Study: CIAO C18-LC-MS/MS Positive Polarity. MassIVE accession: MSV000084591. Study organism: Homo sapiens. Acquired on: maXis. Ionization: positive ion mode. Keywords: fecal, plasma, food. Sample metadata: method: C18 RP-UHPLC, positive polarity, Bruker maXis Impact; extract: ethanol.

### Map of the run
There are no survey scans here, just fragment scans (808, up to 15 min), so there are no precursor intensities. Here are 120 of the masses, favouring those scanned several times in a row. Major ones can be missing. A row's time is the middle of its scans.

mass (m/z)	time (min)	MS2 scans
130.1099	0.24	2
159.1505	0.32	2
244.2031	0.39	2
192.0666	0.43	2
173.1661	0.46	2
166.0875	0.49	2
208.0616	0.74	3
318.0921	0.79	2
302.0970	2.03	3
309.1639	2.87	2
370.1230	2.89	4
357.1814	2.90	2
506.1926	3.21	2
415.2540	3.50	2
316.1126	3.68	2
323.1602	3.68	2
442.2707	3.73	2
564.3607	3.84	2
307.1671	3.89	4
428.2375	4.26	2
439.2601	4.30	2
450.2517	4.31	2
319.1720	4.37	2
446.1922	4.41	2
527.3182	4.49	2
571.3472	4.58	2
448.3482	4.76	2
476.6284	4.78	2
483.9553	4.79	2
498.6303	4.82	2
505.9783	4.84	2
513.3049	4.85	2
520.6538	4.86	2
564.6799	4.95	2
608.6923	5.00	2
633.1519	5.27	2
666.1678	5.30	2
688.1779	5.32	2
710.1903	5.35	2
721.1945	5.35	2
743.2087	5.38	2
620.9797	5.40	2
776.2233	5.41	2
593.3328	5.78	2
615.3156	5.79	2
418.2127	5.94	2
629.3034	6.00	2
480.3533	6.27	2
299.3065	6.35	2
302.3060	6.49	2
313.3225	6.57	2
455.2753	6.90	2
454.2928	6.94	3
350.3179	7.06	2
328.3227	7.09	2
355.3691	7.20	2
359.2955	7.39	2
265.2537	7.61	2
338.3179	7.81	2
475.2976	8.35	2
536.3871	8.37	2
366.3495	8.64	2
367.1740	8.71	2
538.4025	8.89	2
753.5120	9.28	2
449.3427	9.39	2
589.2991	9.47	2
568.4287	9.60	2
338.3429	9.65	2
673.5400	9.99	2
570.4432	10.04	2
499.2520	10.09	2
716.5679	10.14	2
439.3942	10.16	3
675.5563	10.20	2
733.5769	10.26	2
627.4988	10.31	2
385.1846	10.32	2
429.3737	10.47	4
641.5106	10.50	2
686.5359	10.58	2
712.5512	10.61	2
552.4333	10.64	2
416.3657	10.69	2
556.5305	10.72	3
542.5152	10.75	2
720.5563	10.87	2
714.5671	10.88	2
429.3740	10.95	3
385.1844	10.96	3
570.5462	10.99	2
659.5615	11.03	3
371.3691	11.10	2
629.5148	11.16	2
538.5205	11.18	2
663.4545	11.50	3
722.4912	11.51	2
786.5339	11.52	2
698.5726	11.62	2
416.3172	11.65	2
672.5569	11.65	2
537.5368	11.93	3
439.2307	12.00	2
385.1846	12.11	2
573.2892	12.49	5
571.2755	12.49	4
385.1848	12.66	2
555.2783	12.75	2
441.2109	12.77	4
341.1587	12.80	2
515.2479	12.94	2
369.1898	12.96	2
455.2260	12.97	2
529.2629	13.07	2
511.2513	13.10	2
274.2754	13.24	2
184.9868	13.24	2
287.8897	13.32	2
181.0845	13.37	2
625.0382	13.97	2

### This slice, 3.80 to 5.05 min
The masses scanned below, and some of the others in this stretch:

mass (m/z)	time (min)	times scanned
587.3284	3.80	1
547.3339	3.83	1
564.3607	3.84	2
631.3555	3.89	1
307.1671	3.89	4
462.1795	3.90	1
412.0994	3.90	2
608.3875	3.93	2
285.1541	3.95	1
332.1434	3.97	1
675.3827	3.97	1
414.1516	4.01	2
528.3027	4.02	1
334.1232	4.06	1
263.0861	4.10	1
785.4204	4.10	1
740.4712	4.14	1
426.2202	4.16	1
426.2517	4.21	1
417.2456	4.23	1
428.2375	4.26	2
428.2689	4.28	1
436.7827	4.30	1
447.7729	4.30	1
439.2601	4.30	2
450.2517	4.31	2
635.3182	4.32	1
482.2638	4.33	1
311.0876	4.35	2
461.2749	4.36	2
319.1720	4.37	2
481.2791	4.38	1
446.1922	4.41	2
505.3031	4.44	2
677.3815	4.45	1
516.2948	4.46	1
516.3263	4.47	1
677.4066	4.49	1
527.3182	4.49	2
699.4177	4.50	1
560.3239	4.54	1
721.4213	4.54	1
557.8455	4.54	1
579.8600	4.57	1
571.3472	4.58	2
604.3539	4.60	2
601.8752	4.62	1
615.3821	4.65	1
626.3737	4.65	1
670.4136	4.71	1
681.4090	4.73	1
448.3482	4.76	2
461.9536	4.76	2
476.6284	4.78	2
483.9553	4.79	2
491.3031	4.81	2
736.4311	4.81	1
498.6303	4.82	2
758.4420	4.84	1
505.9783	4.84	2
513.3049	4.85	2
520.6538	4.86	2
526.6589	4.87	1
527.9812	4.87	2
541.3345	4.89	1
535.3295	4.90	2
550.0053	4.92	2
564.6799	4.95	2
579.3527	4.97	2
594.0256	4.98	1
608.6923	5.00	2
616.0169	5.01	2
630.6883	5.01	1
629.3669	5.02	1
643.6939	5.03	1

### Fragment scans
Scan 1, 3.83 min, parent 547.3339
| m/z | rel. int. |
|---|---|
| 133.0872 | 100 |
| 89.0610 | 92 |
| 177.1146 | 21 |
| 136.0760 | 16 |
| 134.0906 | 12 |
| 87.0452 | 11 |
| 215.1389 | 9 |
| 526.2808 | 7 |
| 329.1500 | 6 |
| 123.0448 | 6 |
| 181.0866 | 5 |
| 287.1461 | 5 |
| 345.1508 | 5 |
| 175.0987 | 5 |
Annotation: Likely dodecaethylene glycol, OCCOCCOCCOCCOCCOCCOCCOCCOCCOCCOCCOCCO (C24H50O13, [M+H]+). Estimated probability 0.78. Likely class: Organooxygen compounds.
Possible structures for C24H50O13 [M+H]+ (probability):
- dodecaethylene glycol, OCCOCCOCCOCCOCCOCCOCCOCCOCCOCCOCCOCCO: 78%
- something else: 22%
Annotated peaks:
- m/z 87.0452 C4H7O2+
- m/z 89.0610 C4H9O2+ (*CCOCCO)
- m/z 123.0448 C7H7O2+
- m/z 133.0872 C6H13O3+ (*CCOCCOCCO)
- m/z 175.0987 C8H15O4+
- m/z 177.1146 C8H17O4+ (*CCOCCOCCOCCO)
- m/z 181.0866 C10H13O3+
- m/z 287.1461 C21H19O+

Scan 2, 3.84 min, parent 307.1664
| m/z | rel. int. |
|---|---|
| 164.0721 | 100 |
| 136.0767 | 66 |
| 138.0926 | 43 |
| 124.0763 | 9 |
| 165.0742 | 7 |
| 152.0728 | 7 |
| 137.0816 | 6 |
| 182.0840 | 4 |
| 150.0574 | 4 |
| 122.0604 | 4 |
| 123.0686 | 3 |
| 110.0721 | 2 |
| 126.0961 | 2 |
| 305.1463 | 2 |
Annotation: The ion is C16H23N2O4+. This scan alone may not settle the call. Estimated probability 0.95.
Annotated peaks:
- m/z 124.0763 C7H10NO+
- m/z 136.0767 C8H10NO+
- m/z 138.0926 C8H12NO+
- m/z 152.0728 C8H10NO2+
- m/z 164.0721 C9H10NO2+

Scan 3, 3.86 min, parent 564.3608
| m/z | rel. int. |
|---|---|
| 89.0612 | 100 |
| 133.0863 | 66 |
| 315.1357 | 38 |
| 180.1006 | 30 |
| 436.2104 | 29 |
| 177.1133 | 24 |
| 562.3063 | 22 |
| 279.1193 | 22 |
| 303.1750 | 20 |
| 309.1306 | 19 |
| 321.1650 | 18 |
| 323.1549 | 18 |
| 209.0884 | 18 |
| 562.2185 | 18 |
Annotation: Appears at about the same time as scan 1, and together they fit one molecule, C24H50O13, as [M+H]+ there and [M+NH4]+ here. Likely dodecaethylene glycol, OCCOCCOCCOCCOCCOCCOCCOCCOCCOCCOCCOCCO (C24H50O13, [M+NH4]+).

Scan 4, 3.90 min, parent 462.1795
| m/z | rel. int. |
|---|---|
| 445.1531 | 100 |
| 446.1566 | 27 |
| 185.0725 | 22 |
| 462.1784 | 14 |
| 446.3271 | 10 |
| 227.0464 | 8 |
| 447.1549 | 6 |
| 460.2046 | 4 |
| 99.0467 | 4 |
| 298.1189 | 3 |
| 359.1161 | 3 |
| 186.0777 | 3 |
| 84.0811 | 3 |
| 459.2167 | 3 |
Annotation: Ion C24H24N5O5+, likely [M+H]+ of C24H23N5O5; structure open. Estimated probability 0.72.
Possible structures for C24H23N5O5 [M+H]+ (probability):
- NC(=O)c1nn(-c2ccc(O)cc2)c2c1CCN(c1ccc(N3CCC(O)CC3=O)cc1)C2=O (in silico): 12%
- something else: 88%
Annotated peaks:
- m/z 185.0725 C11H9N2O+
- m/z 227.0464 C12H7N2O3+
- m/z 445.1531 C24H21N4O5+ (NH3 lost)
- m/z 462.1784 C24H24N5O5+ precursor

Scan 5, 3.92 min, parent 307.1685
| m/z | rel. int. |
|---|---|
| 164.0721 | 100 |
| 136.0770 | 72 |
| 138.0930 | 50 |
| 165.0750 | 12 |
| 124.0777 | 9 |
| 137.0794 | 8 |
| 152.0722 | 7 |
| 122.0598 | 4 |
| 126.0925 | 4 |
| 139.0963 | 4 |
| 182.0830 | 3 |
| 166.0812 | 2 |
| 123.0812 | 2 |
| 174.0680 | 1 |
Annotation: The ion is C16H23N2O4+. Estimated probability 0.99.
Annotated peaks:
- m/z 124.0777 C7H10NO+
- m/z 136.0770 C8H10NO+
- m/z 138.0930 C8H12NO+
- m/z 152.0722 C8H10NO2+
- m/z 164.0721 C9H10NO2+

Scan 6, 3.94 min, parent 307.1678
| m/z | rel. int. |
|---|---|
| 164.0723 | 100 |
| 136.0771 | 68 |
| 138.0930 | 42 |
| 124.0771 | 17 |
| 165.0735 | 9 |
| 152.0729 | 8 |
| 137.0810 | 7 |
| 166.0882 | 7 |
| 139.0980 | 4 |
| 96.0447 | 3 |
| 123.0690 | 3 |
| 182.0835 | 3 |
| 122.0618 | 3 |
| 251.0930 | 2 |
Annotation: The ion is C16H23N2O4+. Estimated probability 0.99.
Annotated peaks:
- m/z 124.0771 C7H10NO+
- m/z 136.0771 C8H10NO+
- m/z 138.0930 C8H12NO+
- m/z 152.0729 C8H10NO2+
- m/z 164.0723 C9H10NO2+
- m/z 166.0882 C9H12NO2+

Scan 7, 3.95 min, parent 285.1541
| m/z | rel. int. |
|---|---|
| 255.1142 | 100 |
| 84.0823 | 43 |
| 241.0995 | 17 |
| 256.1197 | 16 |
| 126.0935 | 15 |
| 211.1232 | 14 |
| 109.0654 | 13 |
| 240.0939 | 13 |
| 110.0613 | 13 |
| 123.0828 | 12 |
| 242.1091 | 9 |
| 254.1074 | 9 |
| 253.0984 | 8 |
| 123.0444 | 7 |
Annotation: By mass alone: 84.0823 C5H10N+. Often a marker: 84.0823 (lysine or pipecolate immonium); isomers are possible.

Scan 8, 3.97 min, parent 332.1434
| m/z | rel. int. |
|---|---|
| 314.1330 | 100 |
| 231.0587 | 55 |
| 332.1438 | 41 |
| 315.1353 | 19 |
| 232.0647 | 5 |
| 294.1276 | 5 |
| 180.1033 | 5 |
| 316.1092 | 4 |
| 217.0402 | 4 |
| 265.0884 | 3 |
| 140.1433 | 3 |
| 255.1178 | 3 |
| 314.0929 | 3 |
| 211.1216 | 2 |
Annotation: Ion C17H19FN3O3+, likely [M+H]+ of C17H18FN3O3; structure open. Estimated probability 0.96. Likely class: Quinolines and derivatives.
Annotated peaks:
- m/z 180.1033 C10H14NO2+
- m/z 231.0587 C12H8FN2O2+
- m/z 314.1330 C17H17FN3O2+ (H2O lost)
- m/z 332.1438 C17H19FN3O3+ precursor

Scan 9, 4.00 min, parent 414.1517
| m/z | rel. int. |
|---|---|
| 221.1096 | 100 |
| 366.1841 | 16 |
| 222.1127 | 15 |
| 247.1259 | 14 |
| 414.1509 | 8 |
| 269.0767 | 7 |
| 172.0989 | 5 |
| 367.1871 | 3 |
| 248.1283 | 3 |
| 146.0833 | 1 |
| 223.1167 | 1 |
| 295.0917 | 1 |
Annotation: Ion C21H24N3O4S+, likely [M+H]+ of C21H23N3O4S; structure open. Estimated probability 0.96. Likely class: Benzothiazepines.
Possible structures for C21H23N3O4S [M+H]+ (probability):
- O=C(O)COCCN1CCN(C2=Nc3ccccc3S(=O)c3ccccc32)CC1 (in silico): 20%
- something else: 80%
Annotated peaks:
- m/z 172.0989 C8H14NO3+
- m/z 221.1096 C15H13N2+
- m/z 247.1259 C17H15N2+
- m/z 269.0767 C15H13N2OS+
- m/z 366.1841 C21H24N3O3+ (OS lost)
- m/z 414.1509 C21H24N3O4S+ precursor

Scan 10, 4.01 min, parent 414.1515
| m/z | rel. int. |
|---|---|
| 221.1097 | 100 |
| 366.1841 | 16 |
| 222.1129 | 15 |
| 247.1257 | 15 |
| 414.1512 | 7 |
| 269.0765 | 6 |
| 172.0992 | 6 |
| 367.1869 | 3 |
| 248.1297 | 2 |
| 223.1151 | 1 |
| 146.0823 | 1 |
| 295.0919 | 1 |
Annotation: Ion C21H24N3O4S+, likely [M+H]+ of C21H23N3O4S; structure open. Estimated probability 0.96. Likely class: Benzothiazepines.
Possible structures for C21H23N3O4S [M+H]+ (probability):
- O=C(O)COCCN1CCN(C2=Nc3ccccc3S(=O)c3ccccc32)CC1 (in silico): 20%
- something else: 80%
Annotated peaks:
- m/z 172.0992 C8H14NO3+
- m/z 221.1097 C15H13N2+
- m/z 247.1257 C17H15N2+
- m/z 269.0765 C15H13N2OS+
- m/z 366.1841 C21H24N3O3+ (OS lost)
- m/z 414.1512 C21H24N3O4S+ precursor

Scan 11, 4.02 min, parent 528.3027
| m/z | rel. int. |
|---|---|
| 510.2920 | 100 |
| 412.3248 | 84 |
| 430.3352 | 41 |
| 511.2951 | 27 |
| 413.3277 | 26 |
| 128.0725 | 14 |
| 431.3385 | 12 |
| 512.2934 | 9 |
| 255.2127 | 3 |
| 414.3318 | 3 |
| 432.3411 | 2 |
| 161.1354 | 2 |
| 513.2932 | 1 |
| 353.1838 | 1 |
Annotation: Ion C27H46NO7S+, likely [M+H]+ of C27H45NO7S; structure open. Estimated probability 0.96. Likely class: Steroids and steroid derivatives.
Annotated peaks:
- m/z 128.0725 C6H10NO2+
- m/z 430.3352 C27H44NO3+ (H2O4S lost)
- m/z 510.2920 C27H44NO6S+ (H2O lost)

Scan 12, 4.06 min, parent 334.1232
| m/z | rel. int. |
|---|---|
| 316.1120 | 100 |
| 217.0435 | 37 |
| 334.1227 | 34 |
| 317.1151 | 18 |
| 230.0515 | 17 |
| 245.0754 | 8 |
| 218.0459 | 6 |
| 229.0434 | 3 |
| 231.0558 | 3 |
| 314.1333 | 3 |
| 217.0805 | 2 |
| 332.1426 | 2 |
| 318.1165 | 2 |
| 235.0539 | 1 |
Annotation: Ion C16H17FN3O4+, likely [M+H]+ of C16H16FN3O4; structure open. Estimated probability 0.98. Likely class: Quinolines and derivatives.
Possible structures for C16H16FN3O4 [M+H]+ (probability):
- O=CNCCNc1cc2c(cc1F)c(=O)c(C(=O)O)cn2C1CC1 (in silico): 17%
- CC1COc2c(N3CC(N)C3)c(F)cc3c(=O)c(C(=O)O)cn1c23: 8%
- something else: 75%
Annotated peaks:
- m/z 217.0435 C11H6FN2O2+
- m/z 230.0515 C12H7FN2O2+•
- m/z 245.0754 C13H10FN2O2+ (C3H7NO2 lost)
- m/z 316.1120 C16H15FN3O3+ (H2O lost)
- m/z 334.1227 C16H17FN3O4+ precursor

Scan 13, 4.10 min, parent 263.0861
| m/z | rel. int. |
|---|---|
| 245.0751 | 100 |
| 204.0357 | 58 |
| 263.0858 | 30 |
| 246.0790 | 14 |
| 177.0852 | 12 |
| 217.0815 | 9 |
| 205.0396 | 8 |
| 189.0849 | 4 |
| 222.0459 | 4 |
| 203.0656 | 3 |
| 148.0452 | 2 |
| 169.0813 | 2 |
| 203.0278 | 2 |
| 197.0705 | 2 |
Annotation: Tentative formulas, best first: C13H15N2O2S+ 0.68. The first would be C13H14N2O2S as [M+H]+. Assuming C13H15N2O2S+: peaks explained: 245.0751 C13H13N2OS+, 217.0815 C12H13N2S+.

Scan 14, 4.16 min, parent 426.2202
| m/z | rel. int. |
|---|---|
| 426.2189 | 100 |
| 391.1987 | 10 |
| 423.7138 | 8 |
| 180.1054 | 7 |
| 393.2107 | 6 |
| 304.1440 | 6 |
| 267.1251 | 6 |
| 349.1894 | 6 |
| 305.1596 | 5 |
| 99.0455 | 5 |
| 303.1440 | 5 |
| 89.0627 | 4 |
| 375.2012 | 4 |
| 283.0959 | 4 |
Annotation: By mass alone: 99.0455 C5H7O2+.

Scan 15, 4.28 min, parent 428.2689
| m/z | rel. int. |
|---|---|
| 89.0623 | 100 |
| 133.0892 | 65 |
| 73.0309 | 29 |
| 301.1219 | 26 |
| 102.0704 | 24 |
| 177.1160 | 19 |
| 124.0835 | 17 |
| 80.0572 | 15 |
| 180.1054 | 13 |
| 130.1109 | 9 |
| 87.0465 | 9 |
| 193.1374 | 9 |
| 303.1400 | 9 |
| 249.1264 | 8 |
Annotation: Unassigned.

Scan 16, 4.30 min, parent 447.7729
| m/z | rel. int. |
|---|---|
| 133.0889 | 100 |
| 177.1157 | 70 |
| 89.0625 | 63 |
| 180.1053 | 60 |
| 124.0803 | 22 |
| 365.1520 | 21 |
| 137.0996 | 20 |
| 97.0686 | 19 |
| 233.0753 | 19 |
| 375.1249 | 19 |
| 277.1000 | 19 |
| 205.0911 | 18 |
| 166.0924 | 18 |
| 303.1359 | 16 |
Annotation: Not annotated.

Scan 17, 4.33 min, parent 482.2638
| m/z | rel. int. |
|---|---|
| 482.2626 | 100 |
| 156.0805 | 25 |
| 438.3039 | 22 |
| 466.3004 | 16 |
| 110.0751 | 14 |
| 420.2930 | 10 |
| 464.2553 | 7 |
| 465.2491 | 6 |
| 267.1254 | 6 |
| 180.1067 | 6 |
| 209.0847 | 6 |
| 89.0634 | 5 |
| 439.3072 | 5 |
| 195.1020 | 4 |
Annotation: Neutral losses: H2O to 464.2553.

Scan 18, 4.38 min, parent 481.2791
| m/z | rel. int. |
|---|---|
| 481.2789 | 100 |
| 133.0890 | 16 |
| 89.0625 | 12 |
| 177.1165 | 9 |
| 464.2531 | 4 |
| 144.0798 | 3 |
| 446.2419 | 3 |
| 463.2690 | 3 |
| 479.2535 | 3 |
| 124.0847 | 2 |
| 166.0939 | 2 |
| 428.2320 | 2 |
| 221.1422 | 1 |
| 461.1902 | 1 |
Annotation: Neutral losses: NH3 to 464.2531, H2O to 463.2690.

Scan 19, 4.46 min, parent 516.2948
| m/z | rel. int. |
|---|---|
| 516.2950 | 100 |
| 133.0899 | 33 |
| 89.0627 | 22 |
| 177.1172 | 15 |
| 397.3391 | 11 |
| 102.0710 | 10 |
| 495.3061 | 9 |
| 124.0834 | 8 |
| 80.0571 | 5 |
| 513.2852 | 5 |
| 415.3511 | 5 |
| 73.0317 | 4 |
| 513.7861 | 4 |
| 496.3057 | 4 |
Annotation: No annotation.

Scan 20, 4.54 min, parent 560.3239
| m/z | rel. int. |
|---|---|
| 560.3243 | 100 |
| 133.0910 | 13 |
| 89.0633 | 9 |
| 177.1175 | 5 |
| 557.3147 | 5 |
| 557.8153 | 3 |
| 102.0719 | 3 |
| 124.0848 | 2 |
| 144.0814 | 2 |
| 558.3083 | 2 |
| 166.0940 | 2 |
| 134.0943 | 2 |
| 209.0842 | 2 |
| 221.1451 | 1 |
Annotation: By mass alone: 144.0814 C10H10N+.

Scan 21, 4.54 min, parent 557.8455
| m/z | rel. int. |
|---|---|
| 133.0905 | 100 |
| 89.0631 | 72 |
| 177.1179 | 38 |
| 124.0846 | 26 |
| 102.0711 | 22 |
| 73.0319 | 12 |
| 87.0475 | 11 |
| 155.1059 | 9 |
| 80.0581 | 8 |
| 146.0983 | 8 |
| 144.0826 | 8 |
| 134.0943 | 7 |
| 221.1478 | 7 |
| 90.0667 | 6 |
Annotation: By mass alone: 146.0983 C10H12N+, 144.0826 C10H10N+.

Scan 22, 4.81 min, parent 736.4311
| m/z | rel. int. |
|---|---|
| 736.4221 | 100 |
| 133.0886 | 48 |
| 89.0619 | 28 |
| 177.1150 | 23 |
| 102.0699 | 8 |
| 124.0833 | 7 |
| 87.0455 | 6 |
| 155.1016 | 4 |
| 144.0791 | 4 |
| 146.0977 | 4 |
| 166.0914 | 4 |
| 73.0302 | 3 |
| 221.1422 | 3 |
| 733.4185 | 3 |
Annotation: By mass alone: 146.0977 C10H12N+, 87.0455 C4H7O2+.

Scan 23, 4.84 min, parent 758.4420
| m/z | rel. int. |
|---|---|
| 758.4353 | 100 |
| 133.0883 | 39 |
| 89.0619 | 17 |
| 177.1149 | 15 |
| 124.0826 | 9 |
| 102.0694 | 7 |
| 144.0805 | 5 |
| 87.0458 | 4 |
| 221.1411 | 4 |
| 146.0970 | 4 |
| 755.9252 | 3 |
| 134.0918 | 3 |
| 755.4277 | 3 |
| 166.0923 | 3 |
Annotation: By mass alone: 146.0970 C10H12N+, 87.0458 C4H7O2+.

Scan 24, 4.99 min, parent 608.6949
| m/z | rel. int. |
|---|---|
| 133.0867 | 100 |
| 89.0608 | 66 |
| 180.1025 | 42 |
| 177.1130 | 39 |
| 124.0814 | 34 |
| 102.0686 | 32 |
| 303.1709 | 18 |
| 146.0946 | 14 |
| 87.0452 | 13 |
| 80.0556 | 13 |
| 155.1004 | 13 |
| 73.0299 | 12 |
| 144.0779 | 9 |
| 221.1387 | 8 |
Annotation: By mass alone: 89.0608 C4H9O2+, 87.0452 C4H7O2+, 73.0299 C3H5O2+. Often a marker: 89.0608 (polyethylene glycol unit); isomers are possible.

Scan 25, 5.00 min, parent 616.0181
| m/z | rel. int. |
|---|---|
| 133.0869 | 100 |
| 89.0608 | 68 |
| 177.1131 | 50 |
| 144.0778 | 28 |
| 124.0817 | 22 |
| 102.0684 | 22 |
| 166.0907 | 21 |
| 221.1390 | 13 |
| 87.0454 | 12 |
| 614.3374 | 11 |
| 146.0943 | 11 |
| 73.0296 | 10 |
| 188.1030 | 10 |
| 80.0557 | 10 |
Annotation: By mass alone: 89.0608 C4H9O2+, 87.0454 C4H7O2+, 73.0296 C3H5O2+. Often a marker: 89.0608 (polyethylene glycol unit); isomers are possible.

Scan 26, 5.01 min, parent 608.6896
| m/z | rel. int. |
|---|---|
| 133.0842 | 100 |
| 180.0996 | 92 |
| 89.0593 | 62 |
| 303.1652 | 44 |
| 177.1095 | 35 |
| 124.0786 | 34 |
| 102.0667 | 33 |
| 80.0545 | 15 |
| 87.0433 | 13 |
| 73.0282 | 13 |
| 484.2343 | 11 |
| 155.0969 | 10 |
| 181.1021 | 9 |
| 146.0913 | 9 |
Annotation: By mass alone: 102.0667 C3H8N3O+, 73.0282 C3H5O2+.

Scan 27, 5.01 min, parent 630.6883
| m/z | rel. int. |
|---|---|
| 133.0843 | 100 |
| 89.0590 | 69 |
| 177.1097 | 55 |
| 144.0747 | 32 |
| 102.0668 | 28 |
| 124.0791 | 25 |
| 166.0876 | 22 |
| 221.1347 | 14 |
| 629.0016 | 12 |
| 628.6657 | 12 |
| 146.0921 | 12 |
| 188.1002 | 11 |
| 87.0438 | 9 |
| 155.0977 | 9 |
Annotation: By mass alone: 102.0668 C3H8N3O+, 87.0438 C4H7O2+.

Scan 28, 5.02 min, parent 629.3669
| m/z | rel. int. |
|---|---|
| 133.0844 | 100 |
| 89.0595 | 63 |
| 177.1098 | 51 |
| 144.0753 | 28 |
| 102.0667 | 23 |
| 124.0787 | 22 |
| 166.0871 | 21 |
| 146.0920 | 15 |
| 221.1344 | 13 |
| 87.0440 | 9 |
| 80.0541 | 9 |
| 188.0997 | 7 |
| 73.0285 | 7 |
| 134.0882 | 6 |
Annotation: By mass alone: 102.0667 C3H8N3O+, 89.0595 C4H9O2+, 87.0440 C4H7O2+, 73.0285 C3H5O2+. Often a marker: 89.0595 (polyethylene glycol unit); isomers are possible.

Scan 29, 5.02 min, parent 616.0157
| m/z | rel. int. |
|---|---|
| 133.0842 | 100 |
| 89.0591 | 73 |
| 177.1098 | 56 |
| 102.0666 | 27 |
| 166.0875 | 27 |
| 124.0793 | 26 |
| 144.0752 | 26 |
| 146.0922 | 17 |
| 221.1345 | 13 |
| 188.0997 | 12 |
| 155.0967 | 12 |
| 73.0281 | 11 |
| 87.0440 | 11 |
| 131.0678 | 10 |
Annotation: By mass alone: 102.0666 C3H8N3O+, 87.0440 C4H7O2+, 73.0281 C3H5O2+.

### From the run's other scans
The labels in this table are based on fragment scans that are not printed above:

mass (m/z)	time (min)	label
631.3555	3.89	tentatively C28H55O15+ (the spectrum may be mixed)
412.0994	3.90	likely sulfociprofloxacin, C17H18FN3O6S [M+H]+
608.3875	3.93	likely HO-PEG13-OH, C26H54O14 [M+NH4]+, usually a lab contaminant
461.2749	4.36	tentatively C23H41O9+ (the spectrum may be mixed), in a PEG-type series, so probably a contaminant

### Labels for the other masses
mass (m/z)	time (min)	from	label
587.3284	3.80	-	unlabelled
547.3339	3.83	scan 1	likely dodecaethylene glycol, C24H50O13 [M+H]+, usually a lab contaminant
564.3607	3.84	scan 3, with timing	probably [M+NH4]+ of the molecule that gives 547.3339 (likely dodecaethylene glycol), usually a lab contaminant
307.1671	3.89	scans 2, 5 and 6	probably C16H23N2O4+
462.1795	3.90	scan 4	probably C24H23N5O5 [M+H]+
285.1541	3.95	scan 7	unlabelled
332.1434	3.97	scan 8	probably C17H18FN3O3 [M+H]+
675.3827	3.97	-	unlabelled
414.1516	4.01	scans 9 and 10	probably C21H23N3O4S [M+H]+
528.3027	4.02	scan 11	probably C27H45NO7S [M+H]+
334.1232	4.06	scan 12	probably C16H16FN3O4 [M+H]+
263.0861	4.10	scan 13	unlabelled
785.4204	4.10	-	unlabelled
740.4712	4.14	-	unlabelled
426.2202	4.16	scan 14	unlabelled
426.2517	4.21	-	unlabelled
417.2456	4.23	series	likely an ethoxylated polymer, one of a series with steps of C2H4O
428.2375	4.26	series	likely an ethoxylated polymer, one of a series with steps of C2H4O
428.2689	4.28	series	likely an ethoxylated polymer, one of a series with steps of C2H4O
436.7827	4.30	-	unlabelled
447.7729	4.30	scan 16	unlabelled
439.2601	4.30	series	likely an ethoxylated polymer, one of a series with steps of C2H4O
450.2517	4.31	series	likely an ethoxylated polymer, one of a series with steps of C2H4O
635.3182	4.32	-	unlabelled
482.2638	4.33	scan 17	unlabelled
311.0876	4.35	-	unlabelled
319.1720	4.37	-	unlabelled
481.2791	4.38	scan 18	unlabelled
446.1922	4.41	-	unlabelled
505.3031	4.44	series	likely an ethoxylated polymer, one of a series with steps of C2H4O
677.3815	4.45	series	likely an ethoxylated polymer, one of a series with steps of C2H4O
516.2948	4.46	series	likely an ethoxylated polymer, one of a series with steps of C2H4O
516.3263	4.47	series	likely an ethoxylated polymer, one of a series with steps of C2H4O
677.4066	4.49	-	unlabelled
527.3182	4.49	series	likely an ethoxylated polymer, one of a series with steps of C2H4O
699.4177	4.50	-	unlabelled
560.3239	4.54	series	likely an ethoxylated polymer, one of a series with steps of C2H4O
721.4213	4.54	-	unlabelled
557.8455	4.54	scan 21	unlabelled
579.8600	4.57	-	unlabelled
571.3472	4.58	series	likely an ethoxylated polymer, one of a series with steps of C2H4O
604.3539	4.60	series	likely an ethoxylated polymer, one of a series with steps of C2H4O
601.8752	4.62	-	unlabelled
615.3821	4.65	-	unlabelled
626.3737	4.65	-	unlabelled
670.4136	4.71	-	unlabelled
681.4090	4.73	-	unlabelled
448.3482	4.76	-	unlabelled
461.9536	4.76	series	likely an ethoxylated polymer, one of a series with steps of C2H4O
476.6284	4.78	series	likely an ethoxylated polymer, one of a series with steps of C2H4O
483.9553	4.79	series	likely an ethoxylated polymer, one of a series with steps of C2H4O
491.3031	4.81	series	likely an ethoxylated polymer, one of a series with steps of C2H4O
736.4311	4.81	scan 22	unlabelled
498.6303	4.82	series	likely an ethoxylated polymer, one of a series with steps of C2H4O
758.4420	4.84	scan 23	unlabelled
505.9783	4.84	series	likely an ethoxylated polymer, one of a series with steps of C2H4O
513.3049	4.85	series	likely an ethoxylated polymer, one of a series with steps of C2H4O
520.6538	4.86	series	likely an ethoxylated polymer, one of a series with steps of C2H4O
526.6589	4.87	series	likely an ethoxylated polymer, one of a series with steps of C2H4O
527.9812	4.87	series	likely an ethoxylated polymer, one of a series with steps of C2H4O
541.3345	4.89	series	likely an ethoxylated polymer, one of a series with steps of C2H4O
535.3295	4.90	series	likely an ethoxylated polymer, one of a series with steps of C2H4O
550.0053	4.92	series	likely an ethoxylated polymer, one of a series with steps of C2H4O
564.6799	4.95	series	likely an ethoxylated polymer, one of a series with steps of C2H4O
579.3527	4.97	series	likely an ethoxylated polymer, one of a series with steps of C2H4O
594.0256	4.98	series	likely an ethoxylated polymer, one of a series with steps of C2H4O
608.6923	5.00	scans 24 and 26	unlabelled
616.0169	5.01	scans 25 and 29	unlabelled
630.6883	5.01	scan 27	unlabelled
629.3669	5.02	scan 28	unlabelled
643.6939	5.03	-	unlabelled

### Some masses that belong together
- At 3.83 min, 2 masses probably come from one molecule, likely dodecaethylene glycol (C24H50O13), usually a lab contaminant: 547.3339 [M+H]+ and 564.3607 [M+NH4]+.